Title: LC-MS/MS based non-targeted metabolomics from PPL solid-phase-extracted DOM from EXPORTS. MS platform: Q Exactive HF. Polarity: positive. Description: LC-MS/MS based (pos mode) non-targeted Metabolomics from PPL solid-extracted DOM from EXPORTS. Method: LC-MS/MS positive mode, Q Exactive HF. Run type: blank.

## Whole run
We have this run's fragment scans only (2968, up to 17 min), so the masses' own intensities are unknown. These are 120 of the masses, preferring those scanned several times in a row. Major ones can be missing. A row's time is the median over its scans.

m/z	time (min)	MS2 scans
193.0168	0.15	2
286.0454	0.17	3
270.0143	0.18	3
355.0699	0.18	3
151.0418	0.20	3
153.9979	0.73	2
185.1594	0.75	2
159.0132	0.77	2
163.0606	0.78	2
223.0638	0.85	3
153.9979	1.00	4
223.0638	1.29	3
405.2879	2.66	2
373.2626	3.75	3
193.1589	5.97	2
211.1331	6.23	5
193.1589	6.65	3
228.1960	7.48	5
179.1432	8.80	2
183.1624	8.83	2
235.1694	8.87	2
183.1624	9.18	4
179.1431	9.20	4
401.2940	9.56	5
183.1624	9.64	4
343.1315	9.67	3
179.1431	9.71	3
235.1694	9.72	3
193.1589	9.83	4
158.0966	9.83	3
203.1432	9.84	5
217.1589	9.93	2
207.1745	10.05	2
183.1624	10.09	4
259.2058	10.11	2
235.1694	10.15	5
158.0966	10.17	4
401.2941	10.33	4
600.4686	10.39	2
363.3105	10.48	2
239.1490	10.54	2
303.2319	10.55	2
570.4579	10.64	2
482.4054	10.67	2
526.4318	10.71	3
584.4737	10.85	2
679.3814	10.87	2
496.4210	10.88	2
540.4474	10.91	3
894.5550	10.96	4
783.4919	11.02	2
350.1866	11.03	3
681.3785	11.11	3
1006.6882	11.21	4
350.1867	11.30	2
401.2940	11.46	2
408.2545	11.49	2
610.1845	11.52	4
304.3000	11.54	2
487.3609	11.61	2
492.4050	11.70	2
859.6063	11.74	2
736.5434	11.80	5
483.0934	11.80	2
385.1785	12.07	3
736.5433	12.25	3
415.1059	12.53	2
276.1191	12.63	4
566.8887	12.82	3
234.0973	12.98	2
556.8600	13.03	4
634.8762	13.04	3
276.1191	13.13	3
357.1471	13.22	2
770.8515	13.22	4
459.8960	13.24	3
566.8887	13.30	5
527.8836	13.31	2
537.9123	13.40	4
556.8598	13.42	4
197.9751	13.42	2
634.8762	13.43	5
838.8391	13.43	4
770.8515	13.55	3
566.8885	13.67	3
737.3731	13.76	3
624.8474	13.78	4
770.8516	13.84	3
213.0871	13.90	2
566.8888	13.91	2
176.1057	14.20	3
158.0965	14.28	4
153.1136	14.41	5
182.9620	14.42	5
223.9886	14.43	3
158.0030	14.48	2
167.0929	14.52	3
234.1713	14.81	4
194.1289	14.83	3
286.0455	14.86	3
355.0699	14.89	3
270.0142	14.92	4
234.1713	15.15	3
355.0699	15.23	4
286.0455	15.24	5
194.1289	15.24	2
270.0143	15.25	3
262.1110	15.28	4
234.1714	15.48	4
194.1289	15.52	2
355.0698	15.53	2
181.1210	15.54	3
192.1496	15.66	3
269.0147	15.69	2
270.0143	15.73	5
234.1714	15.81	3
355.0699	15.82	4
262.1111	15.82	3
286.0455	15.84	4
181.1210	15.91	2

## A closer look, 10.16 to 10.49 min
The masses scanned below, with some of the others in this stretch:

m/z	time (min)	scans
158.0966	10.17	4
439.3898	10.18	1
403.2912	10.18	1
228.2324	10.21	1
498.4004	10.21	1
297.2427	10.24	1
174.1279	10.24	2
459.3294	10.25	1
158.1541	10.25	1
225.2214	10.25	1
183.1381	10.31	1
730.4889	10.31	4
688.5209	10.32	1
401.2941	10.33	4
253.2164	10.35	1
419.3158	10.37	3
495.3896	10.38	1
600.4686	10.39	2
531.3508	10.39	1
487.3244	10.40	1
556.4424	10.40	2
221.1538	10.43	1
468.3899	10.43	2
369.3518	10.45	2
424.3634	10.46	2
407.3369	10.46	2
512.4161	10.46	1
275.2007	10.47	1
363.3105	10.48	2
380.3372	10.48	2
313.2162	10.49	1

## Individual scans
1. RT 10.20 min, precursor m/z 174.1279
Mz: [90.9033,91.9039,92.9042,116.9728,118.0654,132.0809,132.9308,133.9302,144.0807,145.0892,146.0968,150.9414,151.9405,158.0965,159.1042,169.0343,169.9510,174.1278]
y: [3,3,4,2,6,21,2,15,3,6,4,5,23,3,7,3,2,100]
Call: Composition C12H16N+; not identified further.

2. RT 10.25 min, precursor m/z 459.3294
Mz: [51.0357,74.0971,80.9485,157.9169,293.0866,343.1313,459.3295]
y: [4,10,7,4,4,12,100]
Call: Ion formula probably C23H48NaO7+. This ion alone may not settle the call.

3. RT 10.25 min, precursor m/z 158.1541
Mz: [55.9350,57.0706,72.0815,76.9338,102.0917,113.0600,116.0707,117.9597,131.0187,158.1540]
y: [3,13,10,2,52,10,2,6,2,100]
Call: C9H20NO+; most likely C9H19NO as [M+H]+. No structure assigned. A better scan would help confirm this. Estimated probability 0.83.
Structure candidates for C9H19NO [M+H]+, most likely first:
N,N-dibutylformamide, CCCCN(C=O)CCCC 0.10
something else 0.90
Peak assignments:
158.1540 = precursor
102.0917 = C5H12NO+ (loss of C4H8)
72.0815 = C4H10N+ (loss of C5H10O)
57.0706 = C4H9+

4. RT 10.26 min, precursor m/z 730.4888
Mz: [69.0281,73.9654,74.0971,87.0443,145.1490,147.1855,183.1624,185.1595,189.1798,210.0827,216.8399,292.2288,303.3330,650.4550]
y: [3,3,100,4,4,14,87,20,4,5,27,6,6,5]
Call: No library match. Ranked ion formulas (unconfirmed): C42H68NO9+, score 0.50. Fragments with one fitting formula: 74.0971 C4H12N+.

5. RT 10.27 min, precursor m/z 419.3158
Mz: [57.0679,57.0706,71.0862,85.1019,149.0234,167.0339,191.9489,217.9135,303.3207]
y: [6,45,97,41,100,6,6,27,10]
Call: C26H43O4+; most likely C26H42O4 as [M+H]+. No structure assigned. Estimated probability 0.95. Class: Benzene and substituted derivatives.
Peak assignments:
167.0339 = C8H7O4+
149.0234 = C8H5O3+
85.1019 = C6H13+
71.0862 = C5H11+
57.0706 = C4H9+

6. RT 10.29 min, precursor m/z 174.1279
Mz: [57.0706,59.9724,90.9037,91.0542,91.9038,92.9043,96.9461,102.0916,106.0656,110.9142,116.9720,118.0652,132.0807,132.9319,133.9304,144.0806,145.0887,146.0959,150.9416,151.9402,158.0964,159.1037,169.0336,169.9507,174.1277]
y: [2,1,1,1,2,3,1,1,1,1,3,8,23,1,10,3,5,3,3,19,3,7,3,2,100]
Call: Likely 2,2,4-Trimethyl-1,2-dihydroquinoline, CC1=CC(C)(C)Nc2ccccc21 (C12H15N, [M+H]+).

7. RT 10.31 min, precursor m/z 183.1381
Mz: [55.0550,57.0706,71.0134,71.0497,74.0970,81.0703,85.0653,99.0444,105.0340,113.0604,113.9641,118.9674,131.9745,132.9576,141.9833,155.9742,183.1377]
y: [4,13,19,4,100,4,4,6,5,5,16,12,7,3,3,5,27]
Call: Ion formula probably C11H19O2+. Some main peaks are unassigned, so the spectrum may be mixed.

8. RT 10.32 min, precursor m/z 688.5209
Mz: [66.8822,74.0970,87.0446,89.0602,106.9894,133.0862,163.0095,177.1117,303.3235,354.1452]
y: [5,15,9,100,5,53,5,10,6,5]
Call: C34H74NO12+; most likely C34H70O12 as [M+NH4]+. No structure assigned. Estimated probability 0.85. Class: Organooxygen compounds.
Structure candidates for C34H70O12 [M+NH4]+, most likely first:
CCCCCCCCCCCCOCCOCCOCCOCCOCCOCCOCCOCCOCCOCCOCCO 0.36
CCCCCCCCCCC(C)OCCOCCOCCOCCOCCOCCOCCOCCOCCOCCOCCO (in silico) 0.04
something else 0.60
Peak assignments:
133.0862 = C6H13O3+
89.0602 = C4H9O2+
87.0446 = C4H7O2+

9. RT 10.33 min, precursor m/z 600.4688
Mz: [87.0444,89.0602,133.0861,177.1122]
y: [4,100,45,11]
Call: [M+NH4]+ of C30H62O10; probably Polidocanol, CCCCCCCCCCCCOCCOCCOCCOCCOCCOCCOCCOCCOCCO or a near isomer. Estimated probability 0.88. Class: Organooxygen compounds.
Peak assignments:
177.1122 = C8H17O4+
133.0861 = C6H13O3+
89.0602 = C4H9O2+
87.0444 = C4H7O2+

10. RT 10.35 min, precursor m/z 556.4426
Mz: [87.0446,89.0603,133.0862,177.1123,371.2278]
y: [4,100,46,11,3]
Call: [M+NH4]+ of C28H58O9; probably Octaethylene glycol monododecyl ether, CCCCCCCCCCCCOCCOCCOCCOCCOCCOCCOCCOCCO or a near isomer. Estimated probability 0.71. Class: Organooxygen compounds.
Peak assignments:
177.1123 = C8H17O4+
133.0862 = C6H13O3+
89.0603 = C4H9O2+
87.0446 = C4H7O2+

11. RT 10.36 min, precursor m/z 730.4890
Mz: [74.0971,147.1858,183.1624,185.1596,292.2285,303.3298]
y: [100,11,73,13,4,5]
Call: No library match. Ranked ion formulas (unconfirmed): C42H68NO9+, score 0.60. Top candidate: [M+H]+ of C42H67NO9. Fragments with one fitting formula: 74.0971 C4H12N+.

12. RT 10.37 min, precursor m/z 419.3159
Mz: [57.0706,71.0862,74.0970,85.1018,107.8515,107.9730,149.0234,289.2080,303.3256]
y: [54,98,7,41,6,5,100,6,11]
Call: C26H43O4+; most likely C26H42O4 as [M+H]+. No structure assigned. Estimated probability 0.97. Class: Benzene and substituted derivatives.
Peak assignments:
149.0234 = C8H5O3+
85.1018 = C6H13+
71.0862 = C5H11+
57.0706 = C4H9+

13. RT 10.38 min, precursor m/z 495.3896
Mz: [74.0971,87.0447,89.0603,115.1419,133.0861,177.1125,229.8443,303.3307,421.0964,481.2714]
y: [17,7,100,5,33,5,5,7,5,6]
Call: C26H55O8+; most likely C26H54O8 as [M+H]+. No structure assigned. Estimated probability 0.89. Class: Organooxygen compounds.
Structure candidates for C26H54O8 [M+H]+, most likely first:
Dodecylheptaglycol, CCCCCCCCCCCCOCCOCCOCCOCCOCCOCCOCCO 0.48
something else 0.52
Peak assignments:
177.1125 = C8H17O4+
133.0861 = C6H13O3+
89.0603 = C4H9O2+
87.0447 = C4H7O2+

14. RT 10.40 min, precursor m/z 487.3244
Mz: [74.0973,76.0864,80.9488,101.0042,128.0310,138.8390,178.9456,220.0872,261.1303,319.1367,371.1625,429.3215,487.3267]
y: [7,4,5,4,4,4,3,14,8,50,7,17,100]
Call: Tentatively 3,6,9,12,15,18-Hexaoxatriacontanoic acid, CCCCCCCCCCCCOCCOCCOCCOCCOCCOCC(=O)O or a related isomer (C24H48O8, [M+Na]+). Estimated probability 0.59. Class: Carboxylic acids and derivatives.
Peak assignments:
487.3267 = precursor
429.3215 = C24H45O6+
319.1367 = C12H24NaO8+

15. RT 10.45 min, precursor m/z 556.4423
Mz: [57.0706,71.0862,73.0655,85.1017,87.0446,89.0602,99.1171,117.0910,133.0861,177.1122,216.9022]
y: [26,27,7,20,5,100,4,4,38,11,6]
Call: [M+NH4]+ of C28H58O9; probably Octaethylene glycol monododecyl ether, CCCCCCCCCCCCOCCOCCOCCOCCOCCOCCOCCOCCO or a near isomer. Estimated probability 0.74. Class: Organooxygen compounds.
Peak assignments:
177.1122 = C8H17O4+
133.0861 = C6H13O3+
89.0602 = C4H9O2+
87.0446 = C4H7O2+
85.1017 = C6H13+
73.0655 = C4H9O+
71.0862 = C5H11+
57.0706 = C4H9+

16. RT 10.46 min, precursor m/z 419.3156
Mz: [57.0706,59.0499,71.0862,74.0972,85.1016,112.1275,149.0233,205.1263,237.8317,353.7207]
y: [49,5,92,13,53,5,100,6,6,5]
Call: C26H43O4+; most likely C26H42O4 as [M+H]+. No structure assigned. Estimated probability 0.97. Class: Benzene and substituted derivatives.
Peak assignments:
149.0233 = C8H5O3+
85.1016 = C6H13+
71.0862 = C5H11+
59.0499 = C3H7O+
57.0706 = C4H9+

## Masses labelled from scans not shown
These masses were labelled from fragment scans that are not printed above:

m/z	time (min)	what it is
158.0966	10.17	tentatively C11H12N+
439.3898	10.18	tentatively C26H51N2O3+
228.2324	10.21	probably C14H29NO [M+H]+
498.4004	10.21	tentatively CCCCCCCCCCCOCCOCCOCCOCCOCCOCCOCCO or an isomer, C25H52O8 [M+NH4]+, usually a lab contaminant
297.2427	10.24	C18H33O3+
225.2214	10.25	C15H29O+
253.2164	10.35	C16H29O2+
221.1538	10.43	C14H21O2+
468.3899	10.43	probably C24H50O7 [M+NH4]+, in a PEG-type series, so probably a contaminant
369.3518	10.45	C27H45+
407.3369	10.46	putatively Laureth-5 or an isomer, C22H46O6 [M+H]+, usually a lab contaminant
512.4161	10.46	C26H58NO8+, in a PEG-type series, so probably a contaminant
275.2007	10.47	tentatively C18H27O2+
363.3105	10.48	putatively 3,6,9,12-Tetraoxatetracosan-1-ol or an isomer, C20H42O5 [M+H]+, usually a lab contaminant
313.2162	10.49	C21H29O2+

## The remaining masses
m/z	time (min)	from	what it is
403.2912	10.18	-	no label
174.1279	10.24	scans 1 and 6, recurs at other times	likely 2,2,4-Trimethyl-1,2-dihydroquinoline, C12H15N [M+H]+, usually a lab contaminant (perhaps background, or a peak's tail)
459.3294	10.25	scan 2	tentatively C23H48NaO7+
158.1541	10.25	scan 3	probably C9H19NO [M+H]+
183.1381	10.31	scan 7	tentatively C11H19O2+ (the spectrum may be mixed)
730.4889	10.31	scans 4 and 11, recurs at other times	no label (perhaps background, or a peak's tail)
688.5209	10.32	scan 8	probably C34H70O12 [M+NH4]+
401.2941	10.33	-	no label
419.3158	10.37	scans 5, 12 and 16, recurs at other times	probably C26H42O4 [M+H]+ (perhaps background, or a peak's tail)
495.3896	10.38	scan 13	probably C26H54O8 [M+H]+, in a PEG-type series, so probably a contaminant
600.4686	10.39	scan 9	likely Polidocanol or an isomer, C30H62O10 [M+NH4]+, usually a lab contaminant
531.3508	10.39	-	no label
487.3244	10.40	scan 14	tentatively 3,6,9,12,15,18-Hexaoxatriacontanoic acid or an isomer, C24H48O8 [M+Na]+, usually a lab contaminant
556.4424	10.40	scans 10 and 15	likely Octaethylene glycol monododecyl ether or an isomer, C28H58O9 [M+NH4]+, usually a lab contaminant
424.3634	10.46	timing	probably [M+NH4]+ of the molecule that gives 407.3369 (putatively Laureth-5 or an isomer), usually a lab contaminant
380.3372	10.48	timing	probably [M+NH4]+ of the molecule that gives 363.3105 (putatively 3,6,9,12-Tetraoxatetracosan-1-ol or an isomer), usually a lab contaminant

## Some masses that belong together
- At 10.46 min, 2 masses probably come from one molecule, putatively Laureth-5 or an isomer (C22H46O6), usually a lab contaminant: 407.3369 [M+H]+ and 424.3634 [M+NH4]+.
- At 10.48 min, 2 masses probably come from one molecule, putatively 3,6,9,12-Tetraoxatetracosan-1-ol or an isomer (C20H42O5), usually a lab contaminant: 363.3105 [M+H]+ and 380.3372 [M+NH4]+.